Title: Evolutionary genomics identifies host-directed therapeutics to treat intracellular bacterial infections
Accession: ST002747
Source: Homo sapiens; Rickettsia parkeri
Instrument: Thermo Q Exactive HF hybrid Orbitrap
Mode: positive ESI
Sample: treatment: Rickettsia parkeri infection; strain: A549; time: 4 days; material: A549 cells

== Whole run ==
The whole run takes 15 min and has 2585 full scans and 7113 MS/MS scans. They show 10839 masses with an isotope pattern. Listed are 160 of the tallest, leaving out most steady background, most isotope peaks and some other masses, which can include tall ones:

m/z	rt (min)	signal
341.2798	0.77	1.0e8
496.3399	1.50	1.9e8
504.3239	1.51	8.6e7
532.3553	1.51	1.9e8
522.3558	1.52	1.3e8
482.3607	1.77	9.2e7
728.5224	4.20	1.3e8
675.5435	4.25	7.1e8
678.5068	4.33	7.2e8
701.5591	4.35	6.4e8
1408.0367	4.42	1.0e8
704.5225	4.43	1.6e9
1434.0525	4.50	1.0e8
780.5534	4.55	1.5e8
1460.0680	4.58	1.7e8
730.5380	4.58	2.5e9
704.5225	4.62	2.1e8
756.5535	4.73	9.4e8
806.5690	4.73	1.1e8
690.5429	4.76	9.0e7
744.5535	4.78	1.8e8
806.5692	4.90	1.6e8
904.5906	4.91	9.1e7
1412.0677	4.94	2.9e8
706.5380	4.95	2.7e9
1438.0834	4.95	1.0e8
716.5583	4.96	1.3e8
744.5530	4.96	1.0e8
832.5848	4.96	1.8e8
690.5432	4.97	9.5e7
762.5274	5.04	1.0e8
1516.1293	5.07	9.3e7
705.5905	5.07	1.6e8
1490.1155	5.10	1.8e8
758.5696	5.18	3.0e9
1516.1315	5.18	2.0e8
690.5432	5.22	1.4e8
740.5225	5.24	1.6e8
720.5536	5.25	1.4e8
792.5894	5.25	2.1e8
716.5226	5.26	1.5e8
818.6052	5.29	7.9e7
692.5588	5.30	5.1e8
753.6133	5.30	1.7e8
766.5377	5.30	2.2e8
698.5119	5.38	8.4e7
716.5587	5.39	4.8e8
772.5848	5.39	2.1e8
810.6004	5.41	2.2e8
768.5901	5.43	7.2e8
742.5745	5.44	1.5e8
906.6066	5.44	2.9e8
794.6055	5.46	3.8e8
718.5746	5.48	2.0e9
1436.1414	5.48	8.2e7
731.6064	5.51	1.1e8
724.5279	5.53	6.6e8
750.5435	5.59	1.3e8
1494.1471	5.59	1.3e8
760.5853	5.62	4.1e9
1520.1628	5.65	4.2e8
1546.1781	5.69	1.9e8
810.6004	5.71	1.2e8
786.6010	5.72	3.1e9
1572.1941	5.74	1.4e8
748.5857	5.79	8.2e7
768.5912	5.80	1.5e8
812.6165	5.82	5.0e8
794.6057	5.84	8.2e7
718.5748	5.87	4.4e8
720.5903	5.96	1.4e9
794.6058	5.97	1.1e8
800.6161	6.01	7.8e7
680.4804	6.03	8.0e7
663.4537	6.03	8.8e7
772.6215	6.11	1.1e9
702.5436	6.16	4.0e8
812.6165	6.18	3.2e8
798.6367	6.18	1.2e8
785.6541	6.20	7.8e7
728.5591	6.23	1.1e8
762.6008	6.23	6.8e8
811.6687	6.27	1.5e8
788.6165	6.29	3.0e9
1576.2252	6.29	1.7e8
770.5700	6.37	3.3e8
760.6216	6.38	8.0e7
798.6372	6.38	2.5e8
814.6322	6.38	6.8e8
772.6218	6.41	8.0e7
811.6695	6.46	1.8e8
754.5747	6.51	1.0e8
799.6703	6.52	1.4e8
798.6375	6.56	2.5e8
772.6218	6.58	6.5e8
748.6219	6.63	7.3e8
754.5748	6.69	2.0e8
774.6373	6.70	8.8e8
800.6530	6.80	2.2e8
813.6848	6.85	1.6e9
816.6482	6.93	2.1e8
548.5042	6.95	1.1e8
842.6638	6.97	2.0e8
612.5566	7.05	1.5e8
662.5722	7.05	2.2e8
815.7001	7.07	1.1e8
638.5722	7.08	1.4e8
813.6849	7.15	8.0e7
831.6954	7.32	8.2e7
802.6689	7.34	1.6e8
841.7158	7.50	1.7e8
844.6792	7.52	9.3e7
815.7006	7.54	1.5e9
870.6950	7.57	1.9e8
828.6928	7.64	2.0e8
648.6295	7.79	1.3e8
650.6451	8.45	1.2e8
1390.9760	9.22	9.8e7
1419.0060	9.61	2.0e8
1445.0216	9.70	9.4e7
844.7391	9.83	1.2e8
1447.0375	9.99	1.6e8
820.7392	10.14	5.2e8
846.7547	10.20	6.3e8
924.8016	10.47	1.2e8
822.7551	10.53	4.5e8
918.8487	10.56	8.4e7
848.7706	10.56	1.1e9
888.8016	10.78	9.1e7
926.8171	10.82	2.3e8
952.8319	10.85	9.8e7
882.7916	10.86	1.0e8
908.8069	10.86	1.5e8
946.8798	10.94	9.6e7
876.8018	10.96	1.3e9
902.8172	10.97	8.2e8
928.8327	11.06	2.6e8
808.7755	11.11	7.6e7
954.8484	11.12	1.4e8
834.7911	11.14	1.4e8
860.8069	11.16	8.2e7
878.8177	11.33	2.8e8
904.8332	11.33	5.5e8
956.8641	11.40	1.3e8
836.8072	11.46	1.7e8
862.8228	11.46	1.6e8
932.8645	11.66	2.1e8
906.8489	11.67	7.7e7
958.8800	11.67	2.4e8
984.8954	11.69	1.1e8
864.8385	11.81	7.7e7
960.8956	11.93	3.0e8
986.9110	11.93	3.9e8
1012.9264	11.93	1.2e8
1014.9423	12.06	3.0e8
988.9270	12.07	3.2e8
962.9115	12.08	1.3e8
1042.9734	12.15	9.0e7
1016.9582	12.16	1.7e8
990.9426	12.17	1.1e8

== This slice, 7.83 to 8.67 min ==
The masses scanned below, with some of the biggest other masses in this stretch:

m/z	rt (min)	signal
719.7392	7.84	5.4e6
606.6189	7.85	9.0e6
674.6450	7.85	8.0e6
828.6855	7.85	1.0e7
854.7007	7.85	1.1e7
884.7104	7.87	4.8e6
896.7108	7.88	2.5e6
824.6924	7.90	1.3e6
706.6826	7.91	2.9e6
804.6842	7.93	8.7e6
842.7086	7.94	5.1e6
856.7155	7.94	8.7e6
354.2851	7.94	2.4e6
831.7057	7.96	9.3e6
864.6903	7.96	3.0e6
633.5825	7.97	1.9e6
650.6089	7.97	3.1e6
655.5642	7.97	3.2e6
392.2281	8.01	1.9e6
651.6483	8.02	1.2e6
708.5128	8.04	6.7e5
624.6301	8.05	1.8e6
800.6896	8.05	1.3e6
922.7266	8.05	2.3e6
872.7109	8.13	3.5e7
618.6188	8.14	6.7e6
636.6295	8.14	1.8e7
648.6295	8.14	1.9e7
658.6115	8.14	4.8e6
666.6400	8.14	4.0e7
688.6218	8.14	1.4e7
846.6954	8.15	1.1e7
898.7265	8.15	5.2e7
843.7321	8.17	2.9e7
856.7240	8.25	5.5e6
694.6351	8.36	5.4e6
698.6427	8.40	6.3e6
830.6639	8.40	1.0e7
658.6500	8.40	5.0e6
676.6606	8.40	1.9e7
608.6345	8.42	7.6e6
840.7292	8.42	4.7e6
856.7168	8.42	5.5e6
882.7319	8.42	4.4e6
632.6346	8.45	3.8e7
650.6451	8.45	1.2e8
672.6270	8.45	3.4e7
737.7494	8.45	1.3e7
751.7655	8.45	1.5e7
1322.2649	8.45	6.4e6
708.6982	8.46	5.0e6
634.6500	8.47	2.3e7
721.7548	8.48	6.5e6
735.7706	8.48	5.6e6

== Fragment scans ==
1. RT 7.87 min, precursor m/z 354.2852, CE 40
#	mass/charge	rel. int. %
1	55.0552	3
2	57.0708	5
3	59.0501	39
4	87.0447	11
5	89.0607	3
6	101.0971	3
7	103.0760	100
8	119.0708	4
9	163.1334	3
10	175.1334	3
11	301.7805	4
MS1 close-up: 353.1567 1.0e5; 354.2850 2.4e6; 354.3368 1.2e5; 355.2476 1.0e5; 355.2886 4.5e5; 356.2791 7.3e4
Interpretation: Likely formula C17H36O6 ([M+NH4]+, ion C17H40NO6+). Confidence 0.95. Likely class: Organooxygen compounds.
Ranked candidates for C17H36O6 [M+NH4]+: CCCCOCCOCCOCOCCOCCOCCCC (38%); none of these (62%)

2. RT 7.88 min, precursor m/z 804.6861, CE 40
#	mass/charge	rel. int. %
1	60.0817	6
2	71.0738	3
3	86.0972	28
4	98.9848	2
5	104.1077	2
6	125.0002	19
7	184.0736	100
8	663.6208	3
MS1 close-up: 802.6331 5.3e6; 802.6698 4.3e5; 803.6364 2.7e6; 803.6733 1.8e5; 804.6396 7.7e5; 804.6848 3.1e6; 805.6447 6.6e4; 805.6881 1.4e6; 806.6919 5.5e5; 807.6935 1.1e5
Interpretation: [M+H]+ of PC O-38:0, C46H94NO7P (rule-based lipid annotation). Sum composition; the individual chains are not resolved.

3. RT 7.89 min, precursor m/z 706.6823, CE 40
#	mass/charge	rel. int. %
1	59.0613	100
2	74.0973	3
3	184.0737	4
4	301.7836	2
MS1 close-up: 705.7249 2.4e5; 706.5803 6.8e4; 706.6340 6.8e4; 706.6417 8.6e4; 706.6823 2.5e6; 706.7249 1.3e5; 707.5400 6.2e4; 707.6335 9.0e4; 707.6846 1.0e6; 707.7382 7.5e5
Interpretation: Formula only (level 4): C44H87N3O3, [M+H]+.

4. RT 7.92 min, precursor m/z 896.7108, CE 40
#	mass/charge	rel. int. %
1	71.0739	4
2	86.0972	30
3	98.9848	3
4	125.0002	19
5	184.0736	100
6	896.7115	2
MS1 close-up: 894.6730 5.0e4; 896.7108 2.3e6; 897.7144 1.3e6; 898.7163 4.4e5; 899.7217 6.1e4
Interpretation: Lipid: PC 44:3 (C52H98NO8P, [M+H]+).

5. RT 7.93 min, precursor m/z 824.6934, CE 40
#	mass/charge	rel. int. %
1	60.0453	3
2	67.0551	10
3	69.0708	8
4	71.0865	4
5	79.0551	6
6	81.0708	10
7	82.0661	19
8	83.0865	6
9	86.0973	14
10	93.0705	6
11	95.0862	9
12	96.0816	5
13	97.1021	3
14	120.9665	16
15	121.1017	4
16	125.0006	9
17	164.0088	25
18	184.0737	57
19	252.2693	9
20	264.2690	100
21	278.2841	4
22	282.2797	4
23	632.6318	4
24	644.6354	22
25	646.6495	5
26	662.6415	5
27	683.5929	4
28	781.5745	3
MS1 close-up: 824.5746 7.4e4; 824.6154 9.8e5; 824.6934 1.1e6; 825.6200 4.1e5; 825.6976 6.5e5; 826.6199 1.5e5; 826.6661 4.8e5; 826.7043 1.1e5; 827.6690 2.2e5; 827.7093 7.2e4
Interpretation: Neutral losses: C6H12O6 to 644.6354. Small ions: 95.0862 C7H11+, 86.0973 C5H12N+, 82.0661 C5H8N+, 81.0708 C6H9+, 67.0551 C5H7+.

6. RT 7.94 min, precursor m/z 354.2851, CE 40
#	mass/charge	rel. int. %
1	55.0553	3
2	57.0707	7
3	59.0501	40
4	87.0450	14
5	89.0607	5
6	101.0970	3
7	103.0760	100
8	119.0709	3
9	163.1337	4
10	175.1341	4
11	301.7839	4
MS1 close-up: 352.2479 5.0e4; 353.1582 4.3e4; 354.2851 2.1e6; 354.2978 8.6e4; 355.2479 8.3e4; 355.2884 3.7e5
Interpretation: Likely formula C17H36O6 ([M+NH4]+, ion C17H40NO6+). Confidence 0.95. Likely class: Organooxygen compounds.
Ranked candidates for C17H36O6 [M+NH4]+: CCCCOCCOCCOCOCCOCCOCCCC (38%); none of these (62%)

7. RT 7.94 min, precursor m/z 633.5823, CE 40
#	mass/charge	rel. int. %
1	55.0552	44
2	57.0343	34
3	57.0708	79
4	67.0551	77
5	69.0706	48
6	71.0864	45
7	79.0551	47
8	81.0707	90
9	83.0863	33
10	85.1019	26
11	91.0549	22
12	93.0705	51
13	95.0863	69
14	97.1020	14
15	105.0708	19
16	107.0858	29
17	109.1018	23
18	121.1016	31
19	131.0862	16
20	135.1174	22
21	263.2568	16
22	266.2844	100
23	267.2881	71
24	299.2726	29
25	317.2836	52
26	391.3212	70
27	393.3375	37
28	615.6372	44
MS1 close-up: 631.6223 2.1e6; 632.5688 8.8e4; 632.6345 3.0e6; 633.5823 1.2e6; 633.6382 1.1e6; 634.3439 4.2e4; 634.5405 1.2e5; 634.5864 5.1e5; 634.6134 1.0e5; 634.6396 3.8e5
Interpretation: Tentative composition C41H77O4+. Confidence 0.69.

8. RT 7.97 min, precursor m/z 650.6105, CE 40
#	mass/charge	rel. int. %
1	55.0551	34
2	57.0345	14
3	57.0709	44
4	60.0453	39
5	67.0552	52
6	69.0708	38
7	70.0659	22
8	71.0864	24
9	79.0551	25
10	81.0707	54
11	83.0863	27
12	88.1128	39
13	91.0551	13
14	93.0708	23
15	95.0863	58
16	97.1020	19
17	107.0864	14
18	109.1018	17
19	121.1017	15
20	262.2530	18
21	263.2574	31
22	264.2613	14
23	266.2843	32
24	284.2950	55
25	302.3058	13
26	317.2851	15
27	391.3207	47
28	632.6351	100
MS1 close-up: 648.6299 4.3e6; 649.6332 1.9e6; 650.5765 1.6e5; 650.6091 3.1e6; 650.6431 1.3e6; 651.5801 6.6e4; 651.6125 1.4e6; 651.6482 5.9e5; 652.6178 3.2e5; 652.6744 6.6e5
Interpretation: Comes out with scan 7, and the two masses fit one molecule, C41H76O4, as [M+H]+ there and [M+NH4]+ here. From this scan alone: Small ions: 95.0863 C7H11+, 88.1128 C5H14N+, 81.0707 C6H9+, 67.0552 C5H7+, 60.0453 C2H6NO+.

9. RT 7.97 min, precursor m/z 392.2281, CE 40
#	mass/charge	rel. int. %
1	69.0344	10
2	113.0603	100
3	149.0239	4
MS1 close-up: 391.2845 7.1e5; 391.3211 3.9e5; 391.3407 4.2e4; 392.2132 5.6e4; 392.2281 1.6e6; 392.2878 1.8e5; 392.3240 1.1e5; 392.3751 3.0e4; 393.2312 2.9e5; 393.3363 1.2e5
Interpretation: Likely formula C18H30O8 ([M+NH4]+, ion C18H34NO8+). Confidence 0.98.
Ranked candidates for C18H30O8 [M+NH4]+: C=C(C)C(=O)OCCOCCOCCOCCOCCOC(=O)C(=C)C (53%); none of these (47%)

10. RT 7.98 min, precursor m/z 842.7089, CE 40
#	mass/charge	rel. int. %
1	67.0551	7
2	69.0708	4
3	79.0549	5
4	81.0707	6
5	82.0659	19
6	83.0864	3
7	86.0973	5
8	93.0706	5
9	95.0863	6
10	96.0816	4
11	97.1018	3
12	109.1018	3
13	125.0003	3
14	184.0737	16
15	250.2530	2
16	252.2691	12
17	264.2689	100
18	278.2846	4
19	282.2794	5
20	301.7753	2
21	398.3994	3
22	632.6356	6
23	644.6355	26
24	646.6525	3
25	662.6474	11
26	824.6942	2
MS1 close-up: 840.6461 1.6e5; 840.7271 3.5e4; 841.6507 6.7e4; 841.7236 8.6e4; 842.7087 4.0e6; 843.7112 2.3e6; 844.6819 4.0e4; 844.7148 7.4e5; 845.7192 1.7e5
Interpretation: Ion formula C49H96NO9+; adduct and structure open.

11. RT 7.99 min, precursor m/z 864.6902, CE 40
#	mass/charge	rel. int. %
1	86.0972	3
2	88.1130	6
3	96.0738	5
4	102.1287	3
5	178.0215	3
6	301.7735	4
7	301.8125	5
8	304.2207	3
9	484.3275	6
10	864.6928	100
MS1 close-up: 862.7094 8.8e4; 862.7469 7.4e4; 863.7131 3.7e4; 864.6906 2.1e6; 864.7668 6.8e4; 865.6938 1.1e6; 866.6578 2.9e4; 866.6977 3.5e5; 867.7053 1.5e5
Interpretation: Likely the lipid HexCer 43:1;O3 (C49H95NO9, [M+Na]+). Another ion of the same compound would help confirm this. Confidence 0.85.

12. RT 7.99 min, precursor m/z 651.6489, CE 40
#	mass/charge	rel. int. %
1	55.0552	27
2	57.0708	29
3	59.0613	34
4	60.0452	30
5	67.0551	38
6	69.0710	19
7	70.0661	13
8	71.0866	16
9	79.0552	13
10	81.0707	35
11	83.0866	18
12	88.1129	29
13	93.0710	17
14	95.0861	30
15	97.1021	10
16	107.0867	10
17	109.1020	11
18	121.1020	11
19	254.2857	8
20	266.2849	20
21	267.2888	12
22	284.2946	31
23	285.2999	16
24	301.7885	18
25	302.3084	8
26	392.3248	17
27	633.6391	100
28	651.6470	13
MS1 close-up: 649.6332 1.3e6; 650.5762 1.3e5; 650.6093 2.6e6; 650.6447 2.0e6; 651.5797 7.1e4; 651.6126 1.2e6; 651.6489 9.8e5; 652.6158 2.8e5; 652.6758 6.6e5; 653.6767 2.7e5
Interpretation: Tentative composition C42H84NO3+. The selected precursor is its M+1 isotope peak. Confidence 0.85. The spectrum may be mixed.

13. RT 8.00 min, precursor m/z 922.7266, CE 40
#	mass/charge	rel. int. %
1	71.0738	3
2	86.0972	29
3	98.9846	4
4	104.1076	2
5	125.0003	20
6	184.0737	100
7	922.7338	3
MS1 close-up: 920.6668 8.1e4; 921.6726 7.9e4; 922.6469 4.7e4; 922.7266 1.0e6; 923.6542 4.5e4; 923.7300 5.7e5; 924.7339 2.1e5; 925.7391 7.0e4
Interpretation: PC 46:4, C54H100NO8P, [M+H]+; phosphatidylcholine by its class-specific fragments.

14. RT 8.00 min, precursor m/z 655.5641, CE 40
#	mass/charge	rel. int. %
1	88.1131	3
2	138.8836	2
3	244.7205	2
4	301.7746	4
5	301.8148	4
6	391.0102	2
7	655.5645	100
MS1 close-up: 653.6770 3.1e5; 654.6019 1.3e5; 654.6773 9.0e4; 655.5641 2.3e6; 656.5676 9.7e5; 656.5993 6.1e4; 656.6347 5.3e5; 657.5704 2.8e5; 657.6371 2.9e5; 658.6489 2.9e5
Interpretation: Appears at about the same time as scan 7, and the two masses fit one molecule, C41H76O4, as [M+H]+ there and [M+Na]+ here. Going by this scan only: Likely inorganic or metal-containing ion. Confidence 0.65.

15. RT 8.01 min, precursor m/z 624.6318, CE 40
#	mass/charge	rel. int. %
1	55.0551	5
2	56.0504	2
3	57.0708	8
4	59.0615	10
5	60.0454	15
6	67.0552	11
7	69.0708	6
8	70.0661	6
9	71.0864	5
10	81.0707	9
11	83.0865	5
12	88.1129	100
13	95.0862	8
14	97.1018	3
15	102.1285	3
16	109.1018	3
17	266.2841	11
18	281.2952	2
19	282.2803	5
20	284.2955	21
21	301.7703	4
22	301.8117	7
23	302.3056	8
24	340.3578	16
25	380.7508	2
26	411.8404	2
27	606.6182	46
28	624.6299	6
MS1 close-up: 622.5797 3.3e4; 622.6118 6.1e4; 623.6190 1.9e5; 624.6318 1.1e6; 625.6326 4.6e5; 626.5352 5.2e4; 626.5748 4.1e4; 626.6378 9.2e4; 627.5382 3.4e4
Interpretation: Small ions: 95.0862 C7H11+, 88.1129 C5H14N+, 81.0707 C6H9+, 67.0552 C5H7+, 57.0708 C4H9+.

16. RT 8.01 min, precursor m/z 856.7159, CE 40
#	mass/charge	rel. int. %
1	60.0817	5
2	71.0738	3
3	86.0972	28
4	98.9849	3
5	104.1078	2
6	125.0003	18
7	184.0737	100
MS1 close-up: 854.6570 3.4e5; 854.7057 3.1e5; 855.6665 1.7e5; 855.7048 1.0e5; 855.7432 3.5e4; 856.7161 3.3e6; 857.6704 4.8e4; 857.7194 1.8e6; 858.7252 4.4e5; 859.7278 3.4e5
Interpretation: Level 3: PC O-42:2 | C50H98NO7P | [M+H]+.

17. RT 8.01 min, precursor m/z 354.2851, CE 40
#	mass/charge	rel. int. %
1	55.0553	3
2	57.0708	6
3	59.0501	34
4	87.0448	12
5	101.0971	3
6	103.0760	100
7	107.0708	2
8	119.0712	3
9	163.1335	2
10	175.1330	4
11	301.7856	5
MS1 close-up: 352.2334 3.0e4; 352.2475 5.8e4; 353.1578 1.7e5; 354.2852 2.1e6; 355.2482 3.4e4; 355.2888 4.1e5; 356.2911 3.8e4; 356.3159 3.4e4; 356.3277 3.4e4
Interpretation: Likely formula C17H36O6 ([M+NH4]+, ion C17H40NO6+). Confidence 0.95. Likely class: Organooxygen compounds.
Ranked candidates for C17H36O6 [M+NH4]+: CCCCOCCOCCOCOCCOCCOCCCC (38%); none of these (62%)

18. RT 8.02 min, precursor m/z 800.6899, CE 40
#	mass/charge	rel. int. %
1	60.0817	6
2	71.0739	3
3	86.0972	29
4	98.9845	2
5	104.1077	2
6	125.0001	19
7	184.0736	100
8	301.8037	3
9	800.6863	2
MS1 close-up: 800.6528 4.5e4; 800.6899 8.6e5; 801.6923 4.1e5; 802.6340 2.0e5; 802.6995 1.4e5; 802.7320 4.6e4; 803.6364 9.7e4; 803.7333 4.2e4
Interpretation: Small ions: 86.0972 C5H12N+, 60.0817 C3H10N+.

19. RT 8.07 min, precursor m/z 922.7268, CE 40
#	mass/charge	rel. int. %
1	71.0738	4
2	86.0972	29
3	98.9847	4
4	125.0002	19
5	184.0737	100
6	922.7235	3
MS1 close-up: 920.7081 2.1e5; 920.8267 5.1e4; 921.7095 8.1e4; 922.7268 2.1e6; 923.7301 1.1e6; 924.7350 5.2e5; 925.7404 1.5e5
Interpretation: phosphatidylcholine; PC 46:4; C54H100NO8P; [M+H]+.

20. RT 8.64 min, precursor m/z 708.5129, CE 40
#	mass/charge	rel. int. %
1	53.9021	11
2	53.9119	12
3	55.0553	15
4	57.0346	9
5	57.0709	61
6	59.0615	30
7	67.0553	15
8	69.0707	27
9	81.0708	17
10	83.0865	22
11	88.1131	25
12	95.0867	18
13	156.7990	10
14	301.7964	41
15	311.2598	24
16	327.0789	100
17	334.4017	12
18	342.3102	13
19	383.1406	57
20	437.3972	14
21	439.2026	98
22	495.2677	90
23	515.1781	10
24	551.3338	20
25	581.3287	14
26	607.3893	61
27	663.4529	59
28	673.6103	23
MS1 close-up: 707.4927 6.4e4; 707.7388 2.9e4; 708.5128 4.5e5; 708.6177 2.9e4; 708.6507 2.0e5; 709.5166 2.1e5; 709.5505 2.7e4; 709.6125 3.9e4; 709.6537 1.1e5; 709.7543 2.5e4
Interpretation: Small ions: 88.1131 C5H14N+, 83.0865 C6H11+, 81.0708 C6H9+, 69.0707 C5H9+.

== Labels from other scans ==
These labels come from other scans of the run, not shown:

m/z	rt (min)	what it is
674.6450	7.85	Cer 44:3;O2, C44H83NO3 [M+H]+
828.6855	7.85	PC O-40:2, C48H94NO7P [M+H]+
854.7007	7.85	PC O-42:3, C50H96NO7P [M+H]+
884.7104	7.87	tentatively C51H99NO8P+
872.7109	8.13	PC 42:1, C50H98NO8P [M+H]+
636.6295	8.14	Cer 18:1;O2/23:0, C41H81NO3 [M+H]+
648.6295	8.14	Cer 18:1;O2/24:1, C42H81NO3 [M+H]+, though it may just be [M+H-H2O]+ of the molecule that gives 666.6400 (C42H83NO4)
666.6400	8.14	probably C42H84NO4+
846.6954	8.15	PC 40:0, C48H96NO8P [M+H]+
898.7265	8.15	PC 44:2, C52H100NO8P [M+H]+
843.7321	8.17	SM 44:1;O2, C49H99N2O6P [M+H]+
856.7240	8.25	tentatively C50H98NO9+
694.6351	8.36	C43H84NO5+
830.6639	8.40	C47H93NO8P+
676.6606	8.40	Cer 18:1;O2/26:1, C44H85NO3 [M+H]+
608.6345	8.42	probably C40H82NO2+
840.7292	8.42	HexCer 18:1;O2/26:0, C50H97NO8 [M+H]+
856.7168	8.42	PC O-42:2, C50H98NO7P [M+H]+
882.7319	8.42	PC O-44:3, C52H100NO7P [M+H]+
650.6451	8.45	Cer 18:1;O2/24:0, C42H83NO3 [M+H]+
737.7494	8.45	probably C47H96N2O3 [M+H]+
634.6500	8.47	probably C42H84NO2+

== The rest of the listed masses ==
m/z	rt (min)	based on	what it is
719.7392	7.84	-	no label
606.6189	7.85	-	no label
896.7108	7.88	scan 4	PC 44:3, C52H98NO8P [M+H]+
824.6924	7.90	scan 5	no label
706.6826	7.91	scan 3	probably C44H87N3O3 [M+H]+
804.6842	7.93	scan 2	PC O-38:0, C46H94NO7P [M+H]+
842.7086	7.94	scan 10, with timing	probably [M+H]+ of the molecule that gives 864.6903 (likely HexCer 43:1;O3)
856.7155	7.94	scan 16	PC O-42:2, C50H98NO7P [M+H]+
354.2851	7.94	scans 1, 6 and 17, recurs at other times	probably C17H36O6 [M+NH4]+ (perhaps background, or a peak's tail)
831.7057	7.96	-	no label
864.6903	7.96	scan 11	likely HexCer 43:1;O3, C49H95NO9 [M+Na]+
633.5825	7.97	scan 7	tentatively C41H77O4+, which with 655.5642 and 650.6089 fits [M+H]+ of C41H76O4
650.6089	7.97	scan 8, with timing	probably [M+NH4]+ of the molecule that gives 633.5825 (tentatively C41H76O4)
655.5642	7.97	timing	probably [M+Na]+ of the molecule that gives 633.5825 (tentatively C41H76O4)
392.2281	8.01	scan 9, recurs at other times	probably C18H30O8 [M+NH4]+ (perhaps background, or a peak's tail)
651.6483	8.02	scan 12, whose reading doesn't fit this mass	no label
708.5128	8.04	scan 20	no label
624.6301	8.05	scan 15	no label
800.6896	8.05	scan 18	no label
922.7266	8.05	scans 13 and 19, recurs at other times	PC 46:4, C54H100NO8P [M+H]+ (perhaps background, or a peak's tail)
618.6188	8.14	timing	probably [M+H-H2O]+ of the molecule that gives 636.6295 (Cer 18:1;O2/23:0)
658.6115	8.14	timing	probably [M+Na]+ of the molecule that gives 636.6295 (Cer 18:1;O2/23:0)
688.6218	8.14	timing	probably [M+Na]+ of the molecule that gives 666.6400 (C42H83NO4)
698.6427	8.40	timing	probably [M+Na]+ of the molecule that gives 676.6606 (Cer 18:1;O2/26:1)
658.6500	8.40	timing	probably [M+H-H2O]+ of the molecule that gives 676.6606 (Cer 18:1;O2/26:1)
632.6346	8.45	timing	probably [M+H-H2O]+ of the molecule that gives 650.6451 (Cer 18:1;O2/24:0)
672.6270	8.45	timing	probably [M+Na]+ of the molecule that gives 650.6451 (Cer 18:1;O2/24:0)
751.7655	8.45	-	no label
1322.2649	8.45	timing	probably [2M+Na]+ of the molecule that gives 650.6451 (Cer 18:1;O2/24:0)
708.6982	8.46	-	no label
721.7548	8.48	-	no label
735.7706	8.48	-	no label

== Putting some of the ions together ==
- At 7.96 min, 2 masses probably come from one molecule, likely HexCer 43:1;O3 (C49H95NO9): 864.6903 [M+Na]+ and 842.7086 [M+H]+.
- At 7.97 min, 3 masses probably come from one molecule, C41H76O4: 633.5825 [M+H]+, 655.5642 [M+Na]+ and 650.6089 [M+NH4]+.
- At 8.14 min, 3 masses probably come from one molecule, Cer 18:1;O2/23:0 (C41H81NO3): 636.6295 [M+H]+, 658.6115 [M+Na]+ and 618.6188 [M+H-H2O]+.
- At 8.14 min, 2 masses probably come from one molecule, C42H83NO4: 666.6400 [M+H]+ and 688.6218 [M+Na]+.
- At 8.40 min, 3 masses probably come from one molecule, Cer 18:1;O2/26:1 (C44H85NO3): 676.6606 [M+H]+, 698.6427 [M+Na]+ and 658.6500 [M+H-H2O]+.
- At 8.45 min, 4 masses probably come from one molecule, Cer 18:1;O2/24:0 (C42H83NO3): 650.6451 [M+H]+, 672.6270 [M+Na]+, 632.6346 [M+H-H2O]+ and 1322.2649 [2M+Na]+.